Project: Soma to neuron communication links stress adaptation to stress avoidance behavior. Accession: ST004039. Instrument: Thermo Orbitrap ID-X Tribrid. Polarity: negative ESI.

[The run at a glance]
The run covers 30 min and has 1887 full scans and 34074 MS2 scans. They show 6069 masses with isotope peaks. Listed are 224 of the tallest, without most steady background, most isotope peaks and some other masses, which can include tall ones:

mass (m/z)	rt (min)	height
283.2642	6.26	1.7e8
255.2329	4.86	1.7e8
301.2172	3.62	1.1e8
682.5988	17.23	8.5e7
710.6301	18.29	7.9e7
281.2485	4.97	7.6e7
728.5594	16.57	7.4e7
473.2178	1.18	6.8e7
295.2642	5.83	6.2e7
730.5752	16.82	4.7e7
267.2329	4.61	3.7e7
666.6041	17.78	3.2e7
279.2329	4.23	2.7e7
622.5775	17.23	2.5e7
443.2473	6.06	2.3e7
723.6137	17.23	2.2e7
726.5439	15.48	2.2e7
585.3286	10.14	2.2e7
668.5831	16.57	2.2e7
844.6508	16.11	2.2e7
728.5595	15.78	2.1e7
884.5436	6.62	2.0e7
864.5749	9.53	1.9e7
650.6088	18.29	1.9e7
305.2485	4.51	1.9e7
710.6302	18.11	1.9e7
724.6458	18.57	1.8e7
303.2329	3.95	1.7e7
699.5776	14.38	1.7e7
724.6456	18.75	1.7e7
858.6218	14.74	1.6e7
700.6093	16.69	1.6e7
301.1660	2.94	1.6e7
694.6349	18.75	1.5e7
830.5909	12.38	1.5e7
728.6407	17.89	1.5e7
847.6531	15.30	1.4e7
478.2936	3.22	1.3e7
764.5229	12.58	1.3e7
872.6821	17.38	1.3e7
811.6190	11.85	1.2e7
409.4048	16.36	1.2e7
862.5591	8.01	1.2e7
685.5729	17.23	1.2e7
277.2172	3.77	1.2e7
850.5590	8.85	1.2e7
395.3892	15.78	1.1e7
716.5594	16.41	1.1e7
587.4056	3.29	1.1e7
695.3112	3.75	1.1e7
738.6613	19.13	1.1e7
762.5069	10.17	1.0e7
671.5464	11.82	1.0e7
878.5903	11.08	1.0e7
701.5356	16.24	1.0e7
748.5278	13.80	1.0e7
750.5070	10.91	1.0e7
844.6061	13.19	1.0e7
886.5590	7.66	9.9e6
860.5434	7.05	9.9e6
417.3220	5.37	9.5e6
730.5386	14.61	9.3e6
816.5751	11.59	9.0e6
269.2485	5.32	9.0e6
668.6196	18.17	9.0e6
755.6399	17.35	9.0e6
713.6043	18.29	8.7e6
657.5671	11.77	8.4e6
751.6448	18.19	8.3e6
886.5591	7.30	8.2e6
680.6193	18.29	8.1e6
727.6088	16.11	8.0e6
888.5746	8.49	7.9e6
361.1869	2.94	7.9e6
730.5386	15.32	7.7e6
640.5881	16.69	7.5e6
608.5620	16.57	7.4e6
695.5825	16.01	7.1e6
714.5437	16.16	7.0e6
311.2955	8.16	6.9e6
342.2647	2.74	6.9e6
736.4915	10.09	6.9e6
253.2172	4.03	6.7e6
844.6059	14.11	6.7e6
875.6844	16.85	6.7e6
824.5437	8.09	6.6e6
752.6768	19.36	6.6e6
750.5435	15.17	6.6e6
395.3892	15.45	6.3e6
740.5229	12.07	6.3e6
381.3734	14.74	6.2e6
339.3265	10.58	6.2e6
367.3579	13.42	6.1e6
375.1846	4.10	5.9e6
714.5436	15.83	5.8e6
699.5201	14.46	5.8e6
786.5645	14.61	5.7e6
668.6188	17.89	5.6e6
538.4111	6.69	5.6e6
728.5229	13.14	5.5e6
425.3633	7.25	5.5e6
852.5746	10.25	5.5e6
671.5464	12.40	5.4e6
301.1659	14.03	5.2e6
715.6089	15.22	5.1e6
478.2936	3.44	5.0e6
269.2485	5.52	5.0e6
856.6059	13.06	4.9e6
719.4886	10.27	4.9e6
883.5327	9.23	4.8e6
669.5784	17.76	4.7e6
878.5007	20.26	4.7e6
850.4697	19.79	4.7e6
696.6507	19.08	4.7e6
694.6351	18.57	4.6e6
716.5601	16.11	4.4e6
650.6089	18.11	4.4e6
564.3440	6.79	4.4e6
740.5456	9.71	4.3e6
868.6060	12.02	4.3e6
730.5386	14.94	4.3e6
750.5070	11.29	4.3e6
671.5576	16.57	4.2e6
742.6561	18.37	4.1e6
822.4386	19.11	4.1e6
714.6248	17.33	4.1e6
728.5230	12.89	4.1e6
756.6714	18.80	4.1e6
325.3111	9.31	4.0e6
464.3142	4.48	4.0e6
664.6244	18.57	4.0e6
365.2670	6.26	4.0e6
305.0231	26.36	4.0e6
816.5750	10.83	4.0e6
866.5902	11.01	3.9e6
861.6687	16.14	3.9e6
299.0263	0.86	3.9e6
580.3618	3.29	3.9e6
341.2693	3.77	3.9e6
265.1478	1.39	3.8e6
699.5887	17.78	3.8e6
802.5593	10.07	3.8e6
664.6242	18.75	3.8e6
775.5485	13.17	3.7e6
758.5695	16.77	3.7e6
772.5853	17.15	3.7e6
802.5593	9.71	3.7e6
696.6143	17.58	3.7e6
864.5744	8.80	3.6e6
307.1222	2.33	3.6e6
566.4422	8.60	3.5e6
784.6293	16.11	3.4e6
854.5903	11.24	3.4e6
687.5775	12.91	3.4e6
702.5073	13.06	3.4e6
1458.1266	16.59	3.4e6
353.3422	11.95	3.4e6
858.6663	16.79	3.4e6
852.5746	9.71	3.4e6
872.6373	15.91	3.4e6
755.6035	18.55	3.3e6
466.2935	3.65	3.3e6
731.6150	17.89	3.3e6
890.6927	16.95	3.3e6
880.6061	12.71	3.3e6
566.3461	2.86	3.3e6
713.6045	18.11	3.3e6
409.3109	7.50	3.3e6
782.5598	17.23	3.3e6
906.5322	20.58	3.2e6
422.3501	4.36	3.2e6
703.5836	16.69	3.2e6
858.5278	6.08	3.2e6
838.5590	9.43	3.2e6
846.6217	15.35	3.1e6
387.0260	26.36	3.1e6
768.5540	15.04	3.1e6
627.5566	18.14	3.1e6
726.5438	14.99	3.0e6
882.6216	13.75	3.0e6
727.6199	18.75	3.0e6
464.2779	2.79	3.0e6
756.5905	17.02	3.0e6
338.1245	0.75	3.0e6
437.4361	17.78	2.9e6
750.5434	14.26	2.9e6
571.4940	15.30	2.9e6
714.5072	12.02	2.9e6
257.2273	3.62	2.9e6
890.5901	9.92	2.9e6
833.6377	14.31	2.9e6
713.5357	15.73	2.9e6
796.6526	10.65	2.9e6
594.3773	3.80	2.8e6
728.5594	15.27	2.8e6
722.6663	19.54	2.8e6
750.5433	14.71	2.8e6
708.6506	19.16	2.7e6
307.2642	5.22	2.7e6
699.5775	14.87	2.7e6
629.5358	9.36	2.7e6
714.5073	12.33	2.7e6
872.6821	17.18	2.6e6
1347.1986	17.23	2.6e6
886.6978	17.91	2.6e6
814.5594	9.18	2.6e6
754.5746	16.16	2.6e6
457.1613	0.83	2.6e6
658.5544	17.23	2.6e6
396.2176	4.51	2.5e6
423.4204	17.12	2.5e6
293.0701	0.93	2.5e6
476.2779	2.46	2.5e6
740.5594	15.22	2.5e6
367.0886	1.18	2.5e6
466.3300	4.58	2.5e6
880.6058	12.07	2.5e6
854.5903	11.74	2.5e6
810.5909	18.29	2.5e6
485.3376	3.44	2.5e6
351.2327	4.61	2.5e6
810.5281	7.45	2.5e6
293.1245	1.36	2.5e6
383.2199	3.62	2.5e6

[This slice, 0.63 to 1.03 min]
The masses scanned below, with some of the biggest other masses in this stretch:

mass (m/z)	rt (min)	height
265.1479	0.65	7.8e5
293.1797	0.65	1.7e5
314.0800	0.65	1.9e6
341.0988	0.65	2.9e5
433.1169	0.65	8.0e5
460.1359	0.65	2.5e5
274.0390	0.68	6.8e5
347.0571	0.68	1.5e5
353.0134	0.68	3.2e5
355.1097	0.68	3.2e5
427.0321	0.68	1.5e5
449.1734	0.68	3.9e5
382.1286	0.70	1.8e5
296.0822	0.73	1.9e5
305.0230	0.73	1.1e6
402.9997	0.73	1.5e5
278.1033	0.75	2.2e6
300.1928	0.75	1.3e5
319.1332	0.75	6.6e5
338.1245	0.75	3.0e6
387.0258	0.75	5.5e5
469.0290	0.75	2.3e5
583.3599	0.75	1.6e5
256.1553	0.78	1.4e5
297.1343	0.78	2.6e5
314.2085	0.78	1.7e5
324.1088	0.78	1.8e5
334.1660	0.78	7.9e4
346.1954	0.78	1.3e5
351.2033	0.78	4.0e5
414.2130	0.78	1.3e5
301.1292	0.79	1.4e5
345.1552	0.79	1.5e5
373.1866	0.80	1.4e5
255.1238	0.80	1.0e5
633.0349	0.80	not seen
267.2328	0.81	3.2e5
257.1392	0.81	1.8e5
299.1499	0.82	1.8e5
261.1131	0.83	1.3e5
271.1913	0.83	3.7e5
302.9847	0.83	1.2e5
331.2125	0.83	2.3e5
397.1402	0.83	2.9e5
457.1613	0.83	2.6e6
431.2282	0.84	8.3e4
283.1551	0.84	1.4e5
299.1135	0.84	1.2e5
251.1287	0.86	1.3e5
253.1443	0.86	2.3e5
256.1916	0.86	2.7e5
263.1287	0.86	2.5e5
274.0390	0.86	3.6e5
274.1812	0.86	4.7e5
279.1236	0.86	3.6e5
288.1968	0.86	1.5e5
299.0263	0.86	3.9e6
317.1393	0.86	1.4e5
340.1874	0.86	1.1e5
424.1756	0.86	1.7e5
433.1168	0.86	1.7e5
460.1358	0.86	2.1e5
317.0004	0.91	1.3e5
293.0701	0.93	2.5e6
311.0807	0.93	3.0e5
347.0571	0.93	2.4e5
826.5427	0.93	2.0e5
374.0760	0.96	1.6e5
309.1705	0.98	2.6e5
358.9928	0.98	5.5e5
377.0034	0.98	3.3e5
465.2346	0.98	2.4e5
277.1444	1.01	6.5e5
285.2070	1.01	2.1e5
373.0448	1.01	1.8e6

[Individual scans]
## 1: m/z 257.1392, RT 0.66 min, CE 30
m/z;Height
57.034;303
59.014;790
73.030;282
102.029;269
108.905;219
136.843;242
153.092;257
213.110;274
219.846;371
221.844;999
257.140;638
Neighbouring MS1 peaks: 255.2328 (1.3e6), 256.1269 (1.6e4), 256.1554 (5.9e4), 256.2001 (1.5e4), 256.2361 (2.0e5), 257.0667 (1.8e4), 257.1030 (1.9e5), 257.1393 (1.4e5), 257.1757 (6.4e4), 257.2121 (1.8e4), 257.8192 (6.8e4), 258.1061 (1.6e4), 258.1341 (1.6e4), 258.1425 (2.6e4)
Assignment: Tentative composition C13H21O5-. The spectrum may be mixed.

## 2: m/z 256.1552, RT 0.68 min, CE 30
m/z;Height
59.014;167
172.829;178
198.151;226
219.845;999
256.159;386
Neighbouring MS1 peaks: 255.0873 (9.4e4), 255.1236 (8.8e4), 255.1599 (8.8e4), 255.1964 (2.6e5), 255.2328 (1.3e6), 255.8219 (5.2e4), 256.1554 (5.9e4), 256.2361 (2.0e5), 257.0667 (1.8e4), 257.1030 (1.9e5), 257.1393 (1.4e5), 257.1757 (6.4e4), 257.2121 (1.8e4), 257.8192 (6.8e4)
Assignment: Tentative composition C13H22NO4-. This scan alone may not settle the call. The spectrum may be mixed.

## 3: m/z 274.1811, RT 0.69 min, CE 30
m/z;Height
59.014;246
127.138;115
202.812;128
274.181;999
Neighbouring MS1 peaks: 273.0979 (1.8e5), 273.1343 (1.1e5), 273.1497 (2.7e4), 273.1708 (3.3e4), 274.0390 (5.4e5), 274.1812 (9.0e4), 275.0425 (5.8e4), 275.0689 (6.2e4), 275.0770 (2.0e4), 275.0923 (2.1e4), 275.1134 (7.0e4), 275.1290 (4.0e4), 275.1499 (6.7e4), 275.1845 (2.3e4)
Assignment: Tentative composition C17H24NO2-. This scan alone may not settle the call. The spectrum may be mixed.
Peaks:
- 274.181 C17H24NO2- precursor
- 59.014 C2H3O2-

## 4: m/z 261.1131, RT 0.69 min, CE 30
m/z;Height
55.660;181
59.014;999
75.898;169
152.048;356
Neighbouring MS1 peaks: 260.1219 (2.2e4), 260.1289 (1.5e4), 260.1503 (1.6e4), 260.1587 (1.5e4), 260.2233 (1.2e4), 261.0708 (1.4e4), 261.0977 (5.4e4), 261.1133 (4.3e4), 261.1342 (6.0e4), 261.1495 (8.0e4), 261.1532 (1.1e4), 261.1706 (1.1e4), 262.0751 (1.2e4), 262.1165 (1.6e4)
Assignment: Likely formula C15H18O4 ([M-H]-, ion C15H17O4-). The spectrum may be mixed.
Peaks:
- 152.048 C8H8O3-•
- 59.014 C2H3O2-

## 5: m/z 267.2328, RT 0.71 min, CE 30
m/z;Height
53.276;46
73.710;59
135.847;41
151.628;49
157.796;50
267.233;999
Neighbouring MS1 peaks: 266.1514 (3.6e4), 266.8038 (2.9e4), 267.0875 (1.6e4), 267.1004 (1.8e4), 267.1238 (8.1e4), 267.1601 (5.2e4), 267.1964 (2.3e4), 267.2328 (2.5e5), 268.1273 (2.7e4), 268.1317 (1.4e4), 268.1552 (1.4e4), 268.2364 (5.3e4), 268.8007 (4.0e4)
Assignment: Tentative composition C17H31O2-. This scan alone may not settle the call. The spectrum may be mixed.

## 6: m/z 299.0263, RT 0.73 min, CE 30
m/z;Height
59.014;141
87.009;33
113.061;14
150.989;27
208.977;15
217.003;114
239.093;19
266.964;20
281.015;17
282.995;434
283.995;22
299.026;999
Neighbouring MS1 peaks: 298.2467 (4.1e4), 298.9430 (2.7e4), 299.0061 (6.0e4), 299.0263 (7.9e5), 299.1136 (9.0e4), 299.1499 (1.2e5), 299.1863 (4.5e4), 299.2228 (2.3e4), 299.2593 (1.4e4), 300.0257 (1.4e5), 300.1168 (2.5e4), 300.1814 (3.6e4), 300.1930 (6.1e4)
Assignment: Not annotated.

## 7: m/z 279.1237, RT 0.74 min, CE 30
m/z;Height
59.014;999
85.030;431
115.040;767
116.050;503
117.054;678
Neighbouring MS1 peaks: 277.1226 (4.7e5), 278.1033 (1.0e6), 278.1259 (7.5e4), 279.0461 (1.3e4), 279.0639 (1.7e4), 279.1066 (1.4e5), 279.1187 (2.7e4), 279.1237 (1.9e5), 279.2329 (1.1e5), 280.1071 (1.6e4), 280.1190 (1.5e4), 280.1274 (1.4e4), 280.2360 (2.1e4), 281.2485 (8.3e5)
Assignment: Likely formula C15H20O5 ([M-H]-, ion C15H19O5-). This scan alone may not settle the call. The spectrum may be mixed.
Peaks:
- 115.040 C5H7O3-
- 85.030 C4H5O2-
- 59.014 C2H3O2-

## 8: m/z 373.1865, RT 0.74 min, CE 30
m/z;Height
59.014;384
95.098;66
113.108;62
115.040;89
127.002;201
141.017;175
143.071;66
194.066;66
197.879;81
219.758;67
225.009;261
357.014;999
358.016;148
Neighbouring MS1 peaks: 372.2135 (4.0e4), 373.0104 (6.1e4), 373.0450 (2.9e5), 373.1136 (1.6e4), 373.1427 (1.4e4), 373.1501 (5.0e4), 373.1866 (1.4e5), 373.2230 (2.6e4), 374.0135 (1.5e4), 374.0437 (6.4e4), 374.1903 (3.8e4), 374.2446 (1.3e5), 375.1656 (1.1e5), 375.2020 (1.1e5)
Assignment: Tentative composition C18H29O8-. This scan alone may not settle the call. Some main peaks are unassigned, so the spectrum may be mixed. The spectrum may be mixed.

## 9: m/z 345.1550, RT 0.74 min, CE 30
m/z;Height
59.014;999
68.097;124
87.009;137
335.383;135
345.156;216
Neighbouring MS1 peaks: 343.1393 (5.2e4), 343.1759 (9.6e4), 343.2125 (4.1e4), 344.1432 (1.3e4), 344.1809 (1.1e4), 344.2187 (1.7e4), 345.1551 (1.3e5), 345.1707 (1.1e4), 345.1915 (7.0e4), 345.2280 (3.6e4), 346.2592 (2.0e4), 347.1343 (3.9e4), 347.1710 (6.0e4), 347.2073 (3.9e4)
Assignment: Tentative composition C16H25O8-.
Peaks:
- 345.156 C16H25O8- precursor
- 87.009 C3H3O3-
- 59.014 C2H3O2-

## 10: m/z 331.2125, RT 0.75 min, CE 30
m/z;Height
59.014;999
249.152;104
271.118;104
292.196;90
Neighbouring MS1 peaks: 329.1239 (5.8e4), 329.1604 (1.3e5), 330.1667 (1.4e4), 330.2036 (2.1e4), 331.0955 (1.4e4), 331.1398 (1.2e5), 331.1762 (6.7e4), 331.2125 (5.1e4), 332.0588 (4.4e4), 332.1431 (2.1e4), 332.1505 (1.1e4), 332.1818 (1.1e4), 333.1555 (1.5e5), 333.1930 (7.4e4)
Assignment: Composition C17H31O6-; not identified further. This scan alone may not settle the call. The spectrum may be mixed.
Peaks:
- 59.014 C2H3O2-

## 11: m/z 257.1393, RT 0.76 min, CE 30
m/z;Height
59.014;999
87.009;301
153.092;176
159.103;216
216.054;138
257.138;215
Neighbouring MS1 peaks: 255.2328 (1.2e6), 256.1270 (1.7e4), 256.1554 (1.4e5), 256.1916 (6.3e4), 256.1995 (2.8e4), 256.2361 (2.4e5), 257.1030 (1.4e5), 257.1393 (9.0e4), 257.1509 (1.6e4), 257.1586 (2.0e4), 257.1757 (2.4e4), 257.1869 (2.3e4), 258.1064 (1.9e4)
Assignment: Likely formula C13H22O5 ([M-H]-, ion C13H21O5-). The spectrum may be mixed.
Peaks:
- 257.138 C13H21O5- precursor
- 159.103 C8H15O3- loss of C5H6O2
- 153.092 C9H13O2-
- 87.009 C3H3O3-
- 59.014 C2H3O2-

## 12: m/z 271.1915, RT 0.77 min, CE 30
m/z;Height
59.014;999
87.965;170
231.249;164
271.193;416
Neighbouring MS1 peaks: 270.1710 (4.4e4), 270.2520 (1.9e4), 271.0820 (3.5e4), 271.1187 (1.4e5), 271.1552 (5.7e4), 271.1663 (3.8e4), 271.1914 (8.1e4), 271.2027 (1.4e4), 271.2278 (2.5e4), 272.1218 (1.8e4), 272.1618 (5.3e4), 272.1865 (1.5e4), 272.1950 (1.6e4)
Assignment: Tentative composition C15H27O4-. The spectrum may be mixed.
Peaks:
- 271.193 C15H27O4- precursor
- 59.014 C2H3O2-

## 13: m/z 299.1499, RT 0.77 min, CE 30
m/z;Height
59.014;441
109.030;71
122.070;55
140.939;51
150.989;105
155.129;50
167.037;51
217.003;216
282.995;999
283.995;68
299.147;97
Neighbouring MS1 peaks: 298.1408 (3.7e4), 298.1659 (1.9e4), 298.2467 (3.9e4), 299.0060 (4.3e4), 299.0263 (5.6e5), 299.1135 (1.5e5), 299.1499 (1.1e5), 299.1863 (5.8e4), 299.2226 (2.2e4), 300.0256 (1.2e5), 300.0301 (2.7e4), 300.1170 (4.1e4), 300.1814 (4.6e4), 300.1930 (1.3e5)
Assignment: Tentative composition C15H23O6-. This ion alone may not settle the call. The spectrum may be mixed.

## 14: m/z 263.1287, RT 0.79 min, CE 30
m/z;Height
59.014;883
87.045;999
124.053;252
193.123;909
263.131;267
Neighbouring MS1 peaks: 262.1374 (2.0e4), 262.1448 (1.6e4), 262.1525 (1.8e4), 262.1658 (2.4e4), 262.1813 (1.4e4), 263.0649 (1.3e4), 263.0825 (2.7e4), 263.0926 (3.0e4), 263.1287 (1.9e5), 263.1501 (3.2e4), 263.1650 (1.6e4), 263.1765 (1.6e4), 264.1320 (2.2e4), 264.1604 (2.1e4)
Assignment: Composition C15H19O4-; not identified further.
Peaks:
- 263.131 C15H19O4- precursor
- 193.123 C12H17O2- loss of C3H2O2
- 124.053 C7H8O2-•
- 87.045 C4H7O2-
- 59.014 C2H3O2-

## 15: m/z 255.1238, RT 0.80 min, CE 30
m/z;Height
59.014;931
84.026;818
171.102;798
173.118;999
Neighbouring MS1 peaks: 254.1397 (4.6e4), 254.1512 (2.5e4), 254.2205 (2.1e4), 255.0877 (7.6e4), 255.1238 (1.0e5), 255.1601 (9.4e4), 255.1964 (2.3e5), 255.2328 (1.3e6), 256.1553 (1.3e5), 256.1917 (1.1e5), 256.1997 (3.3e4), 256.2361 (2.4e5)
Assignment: Tentative composition C13H19O5-. This scan alone may not settle the call. The spectrum may be mixed.
Peaks:
- 173.118 C9H17O3- loss of C4H2O2
- 171.102 C9H15O3- loss of C4H4O2
- 59.014 C2H3O2-

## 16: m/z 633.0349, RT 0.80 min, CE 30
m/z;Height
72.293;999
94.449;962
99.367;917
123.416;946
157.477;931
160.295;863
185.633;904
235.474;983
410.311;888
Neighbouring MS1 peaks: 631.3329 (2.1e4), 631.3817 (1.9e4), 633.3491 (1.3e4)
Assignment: Reads as salt cluster ion (C16H24O16Na7-). This scan alone may not settle the call.

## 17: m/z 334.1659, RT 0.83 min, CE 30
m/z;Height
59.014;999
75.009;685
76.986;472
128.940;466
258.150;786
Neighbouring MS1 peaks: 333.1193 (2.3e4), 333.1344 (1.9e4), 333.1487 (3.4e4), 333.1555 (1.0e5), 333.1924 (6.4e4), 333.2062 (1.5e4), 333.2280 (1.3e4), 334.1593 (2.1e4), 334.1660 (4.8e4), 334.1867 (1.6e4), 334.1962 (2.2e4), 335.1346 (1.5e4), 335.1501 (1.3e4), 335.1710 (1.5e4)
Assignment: Tentative composition C18H24NO5-. The spectrum may be mixed.
Peaks:
- 258.150 C16H20NO2- loss of C2H4O3
- 75.009 C2H3O3-
- 59.014 C2H3O2-

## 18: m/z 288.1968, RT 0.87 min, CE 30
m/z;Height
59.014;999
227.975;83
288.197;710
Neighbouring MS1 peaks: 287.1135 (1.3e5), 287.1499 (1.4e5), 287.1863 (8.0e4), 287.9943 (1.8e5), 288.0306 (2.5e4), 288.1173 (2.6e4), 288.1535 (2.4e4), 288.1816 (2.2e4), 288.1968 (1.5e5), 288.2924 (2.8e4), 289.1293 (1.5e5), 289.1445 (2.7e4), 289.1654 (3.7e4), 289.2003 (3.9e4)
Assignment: Tentatively Caramiphen, CCN(CC)CCOC(=O)C1(c2ccccc2)CCCC1 (C18H27NO2, [M-H]-). The spectrum may be mixed.
Peaks:
- 288.197 C18H26NO2- precursor
- 59.014 C2H3O2-
Possible structures for C18H27NO2 [M-H]- (probability):
- Caramiphen, CCN(CC)CCOC(=O)C1(c2ccccc2)CCCC1 0.60
- none of these 0.40

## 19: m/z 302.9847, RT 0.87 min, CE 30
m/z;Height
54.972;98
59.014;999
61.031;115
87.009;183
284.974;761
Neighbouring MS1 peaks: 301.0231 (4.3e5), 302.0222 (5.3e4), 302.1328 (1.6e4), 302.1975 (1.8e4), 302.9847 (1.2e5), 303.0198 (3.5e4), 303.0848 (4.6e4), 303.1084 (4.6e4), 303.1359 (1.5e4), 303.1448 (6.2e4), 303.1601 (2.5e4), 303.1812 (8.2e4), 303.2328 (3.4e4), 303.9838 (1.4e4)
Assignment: Neutral losses: H2O to 284.974. Tentative formulas, best first: C10H8ClN2O5S-, score 0.22. The spectrum may be mixed.

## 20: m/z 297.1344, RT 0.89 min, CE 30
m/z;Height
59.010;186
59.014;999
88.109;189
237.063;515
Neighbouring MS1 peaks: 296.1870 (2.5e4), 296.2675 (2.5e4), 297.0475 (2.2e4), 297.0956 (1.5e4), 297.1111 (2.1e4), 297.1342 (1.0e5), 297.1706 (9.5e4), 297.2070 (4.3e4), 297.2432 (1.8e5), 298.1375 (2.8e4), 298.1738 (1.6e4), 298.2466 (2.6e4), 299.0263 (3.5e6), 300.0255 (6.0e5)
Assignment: Composition C15H21O6-; not identified further. This scan alone may not settle the call. The spectrum may be mixed.
Peaks:
- 59.014 C2H3O2-

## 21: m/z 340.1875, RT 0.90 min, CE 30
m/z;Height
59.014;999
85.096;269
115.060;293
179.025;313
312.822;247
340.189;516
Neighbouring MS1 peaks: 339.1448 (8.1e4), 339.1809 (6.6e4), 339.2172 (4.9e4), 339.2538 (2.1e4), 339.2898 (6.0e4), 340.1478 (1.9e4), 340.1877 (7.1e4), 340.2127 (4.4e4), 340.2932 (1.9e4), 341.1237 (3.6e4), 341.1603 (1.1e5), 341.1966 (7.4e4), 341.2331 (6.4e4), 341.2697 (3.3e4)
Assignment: Tentative formulas, best first: C16H26N3O5-, score 0.09. The spectrum may be mixed.

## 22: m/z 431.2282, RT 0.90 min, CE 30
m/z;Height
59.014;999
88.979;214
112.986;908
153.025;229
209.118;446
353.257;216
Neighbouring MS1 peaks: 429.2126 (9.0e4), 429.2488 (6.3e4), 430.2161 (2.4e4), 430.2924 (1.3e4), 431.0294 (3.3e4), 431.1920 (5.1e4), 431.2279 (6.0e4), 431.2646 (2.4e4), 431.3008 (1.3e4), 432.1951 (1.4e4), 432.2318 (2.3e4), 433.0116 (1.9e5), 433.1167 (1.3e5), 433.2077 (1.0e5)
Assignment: Tentative composition C21H35O9-. This scan alone may not settle the call. Some main peaks are unassigned, so the spectrum may be mixed. The spectrum may be mixed.

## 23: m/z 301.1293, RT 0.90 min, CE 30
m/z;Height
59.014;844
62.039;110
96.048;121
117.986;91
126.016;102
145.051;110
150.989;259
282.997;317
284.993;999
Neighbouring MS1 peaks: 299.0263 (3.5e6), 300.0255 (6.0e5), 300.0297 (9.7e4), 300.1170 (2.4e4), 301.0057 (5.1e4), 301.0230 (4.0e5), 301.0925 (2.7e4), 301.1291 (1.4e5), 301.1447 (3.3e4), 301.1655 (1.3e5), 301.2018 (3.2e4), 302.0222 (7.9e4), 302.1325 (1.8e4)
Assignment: Tentative composition C14H21O7-. This scan alone may not settle the call. The spectrum may be mixed.

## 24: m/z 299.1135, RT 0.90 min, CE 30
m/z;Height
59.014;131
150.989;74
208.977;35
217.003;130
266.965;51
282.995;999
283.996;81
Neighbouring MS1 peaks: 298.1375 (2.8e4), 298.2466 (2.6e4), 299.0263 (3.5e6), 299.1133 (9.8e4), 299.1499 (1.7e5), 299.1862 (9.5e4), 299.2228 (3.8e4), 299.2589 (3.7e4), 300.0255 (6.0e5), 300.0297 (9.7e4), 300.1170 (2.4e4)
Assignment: Tentative composition C14H19O7-. This ion alone may not settle the call. The spectrum may be mixed.

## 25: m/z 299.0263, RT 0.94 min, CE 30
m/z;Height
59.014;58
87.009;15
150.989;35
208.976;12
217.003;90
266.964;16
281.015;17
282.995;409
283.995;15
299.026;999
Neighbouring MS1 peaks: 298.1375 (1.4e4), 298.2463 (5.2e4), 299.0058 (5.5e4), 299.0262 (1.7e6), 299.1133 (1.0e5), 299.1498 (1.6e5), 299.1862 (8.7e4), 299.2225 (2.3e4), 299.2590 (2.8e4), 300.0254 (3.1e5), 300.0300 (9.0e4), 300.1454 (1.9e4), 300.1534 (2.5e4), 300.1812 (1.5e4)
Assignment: Tentative formulas, best first: C9H7N4O8-, score 0.60. The first would be C9H8N4O8 as [M-H]-.

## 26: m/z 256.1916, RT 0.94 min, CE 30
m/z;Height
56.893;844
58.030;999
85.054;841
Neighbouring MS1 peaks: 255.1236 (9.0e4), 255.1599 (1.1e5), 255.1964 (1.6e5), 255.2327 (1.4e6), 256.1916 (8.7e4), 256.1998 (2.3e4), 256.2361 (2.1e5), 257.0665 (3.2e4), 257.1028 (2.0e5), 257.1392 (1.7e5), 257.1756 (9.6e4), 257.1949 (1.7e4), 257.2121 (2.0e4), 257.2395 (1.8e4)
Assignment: Tentative composition C14H26NO3-. The spectrum may be mixed.
Peaks:
- 58.030 C2H4NO-

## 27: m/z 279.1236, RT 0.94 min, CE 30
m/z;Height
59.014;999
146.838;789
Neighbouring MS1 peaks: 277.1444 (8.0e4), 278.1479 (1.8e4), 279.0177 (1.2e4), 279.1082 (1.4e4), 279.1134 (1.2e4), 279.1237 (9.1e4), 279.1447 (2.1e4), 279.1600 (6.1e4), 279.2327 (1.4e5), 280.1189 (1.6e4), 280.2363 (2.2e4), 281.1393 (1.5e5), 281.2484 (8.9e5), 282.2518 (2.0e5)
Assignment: Composition C15H19O5-; not identified further. This scan alone may not settle the call. The spectrum may be mixed.
Peaks:
- 59.014 C2H3O2-

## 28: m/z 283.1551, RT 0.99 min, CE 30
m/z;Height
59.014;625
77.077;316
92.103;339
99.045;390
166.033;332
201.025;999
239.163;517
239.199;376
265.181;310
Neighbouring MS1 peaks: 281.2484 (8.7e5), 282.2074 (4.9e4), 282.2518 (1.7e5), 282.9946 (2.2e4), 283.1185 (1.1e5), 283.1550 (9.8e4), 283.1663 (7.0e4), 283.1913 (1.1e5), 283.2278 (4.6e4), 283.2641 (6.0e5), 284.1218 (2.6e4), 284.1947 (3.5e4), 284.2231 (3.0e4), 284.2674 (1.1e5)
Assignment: Tentative composition C15H23O5-. This scan alone may not settle the call. The spectrum may be mixed.

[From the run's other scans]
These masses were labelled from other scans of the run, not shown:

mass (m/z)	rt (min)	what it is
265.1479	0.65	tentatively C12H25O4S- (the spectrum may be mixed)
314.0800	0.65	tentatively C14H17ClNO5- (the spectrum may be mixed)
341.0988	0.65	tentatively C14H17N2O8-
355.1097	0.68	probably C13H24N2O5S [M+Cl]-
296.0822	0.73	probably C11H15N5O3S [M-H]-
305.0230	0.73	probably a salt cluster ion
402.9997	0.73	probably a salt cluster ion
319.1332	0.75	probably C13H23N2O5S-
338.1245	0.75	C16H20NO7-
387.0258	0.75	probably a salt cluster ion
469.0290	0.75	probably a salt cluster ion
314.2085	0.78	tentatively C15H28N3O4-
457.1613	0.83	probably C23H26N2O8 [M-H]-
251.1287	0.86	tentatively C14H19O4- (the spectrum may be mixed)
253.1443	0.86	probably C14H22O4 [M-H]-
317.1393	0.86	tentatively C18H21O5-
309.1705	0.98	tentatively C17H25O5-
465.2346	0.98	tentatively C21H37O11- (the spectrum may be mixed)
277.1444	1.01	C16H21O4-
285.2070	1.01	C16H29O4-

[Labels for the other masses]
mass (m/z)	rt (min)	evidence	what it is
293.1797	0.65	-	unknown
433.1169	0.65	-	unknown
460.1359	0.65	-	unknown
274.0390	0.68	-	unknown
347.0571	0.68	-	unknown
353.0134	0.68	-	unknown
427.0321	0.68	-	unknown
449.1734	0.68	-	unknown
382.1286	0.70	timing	probably [M+NO3]- of the molecule that gives 355.1097 (C13H24N2O5S)
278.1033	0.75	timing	probably [M-H]- of the molecule that gives 338.1245 (C14H17NO5)
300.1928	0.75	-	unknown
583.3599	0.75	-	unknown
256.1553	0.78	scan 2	tentatively C13H22NO4- (the spectrum may be mixed)
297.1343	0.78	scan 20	probably C15H21O6- (the spectrum may be mixed)
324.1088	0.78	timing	probably [M+HCOO]- of the molecule that gives 338.1245 (C14H17NO5)
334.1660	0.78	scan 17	tentatively C18H24NO5- (the spectrum may be mixed)
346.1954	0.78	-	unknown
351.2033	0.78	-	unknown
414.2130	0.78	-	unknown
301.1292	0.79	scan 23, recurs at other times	tentatively C14H21O7- (the spectrum may be mixed) (perhaps background, or a peak's tail)
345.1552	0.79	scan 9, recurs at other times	tentatively C16H25O8- (perhaps background, or a peak's tail)
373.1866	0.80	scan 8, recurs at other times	tentatively C18H29O8- (the spectrum may be mixed) (perhaps background, or a peak's tail)
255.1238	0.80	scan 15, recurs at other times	tentatively C13H19O5- (the spectrum may be mixed) (perhaps background, or a peak's tail)
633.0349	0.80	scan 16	probably a salt cluster ion (not in the survey scan, so doubtful)
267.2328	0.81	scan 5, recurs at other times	tentatively C17H31O2- (the spectrum may be mixed) (perhaps background, or a peak's tail)
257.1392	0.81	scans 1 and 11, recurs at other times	probably C13H22O5 [M-H]- (the spectrum may be mixed) (perhaps background, or a peak's tail)
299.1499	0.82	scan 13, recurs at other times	tentatively C15H23O6- (the spectrum may be mixed) (perhaps background, or a peak's tail)
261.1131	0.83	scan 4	probably C15H18O4 [M-H]- (the spectrum may be mixed)
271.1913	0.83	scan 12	tentatively C15H27O4- (the spectrum may be mixed)
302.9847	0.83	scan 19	unknown
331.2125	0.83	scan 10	probably C17H31O6- (the spectrum may be mixed)
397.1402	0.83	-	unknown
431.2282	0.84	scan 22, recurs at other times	tentatively C21H35O9- (the spectrum may be mixed) (perhaps background, or a peak's tail)
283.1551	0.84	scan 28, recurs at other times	tentatively C15H23O5- (the spectrum may be mixed) (perhaps background, or a peak's tail)
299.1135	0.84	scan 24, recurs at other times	tentatively C14H19O7- (the spectrum may be mixed) (perhaps background, or a peak's tail)
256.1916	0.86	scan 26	tentatively C14H26NO3- (the spectrum may be mixed)
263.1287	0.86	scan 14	C15H19O4-
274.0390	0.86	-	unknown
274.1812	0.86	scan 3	tentatively C17H24NO2- (the spectrum may be mixed)
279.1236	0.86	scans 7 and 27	probably C15H20O5 [M-H]- (the spectrum may be mixed)
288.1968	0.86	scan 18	tentatively Caramiphen, C18H27NO2 [M-H]- (the spectrum may be mixed)
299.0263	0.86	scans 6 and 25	unknown
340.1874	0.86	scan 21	unknown
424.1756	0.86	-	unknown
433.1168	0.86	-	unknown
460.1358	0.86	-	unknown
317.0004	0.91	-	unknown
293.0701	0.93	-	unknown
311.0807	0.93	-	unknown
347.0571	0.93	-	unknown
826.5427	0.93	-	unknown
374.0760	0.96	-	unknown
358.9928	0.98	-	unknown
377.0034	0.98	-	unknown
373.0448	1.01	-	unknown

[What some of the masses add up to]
- At 0.68 min, 2 masses probably come from one molecule, C13H24N2O5S: 355.1097 [M+Cl]- and 382.1286 [M+NO3]-.
- At 0.75 min, 3 masses probably come from one molecule, C14H17NO5: 338.1245 [M+CH3COO]-, 278.1033 [M-H]- and 324.1088 [M+HCOO]-.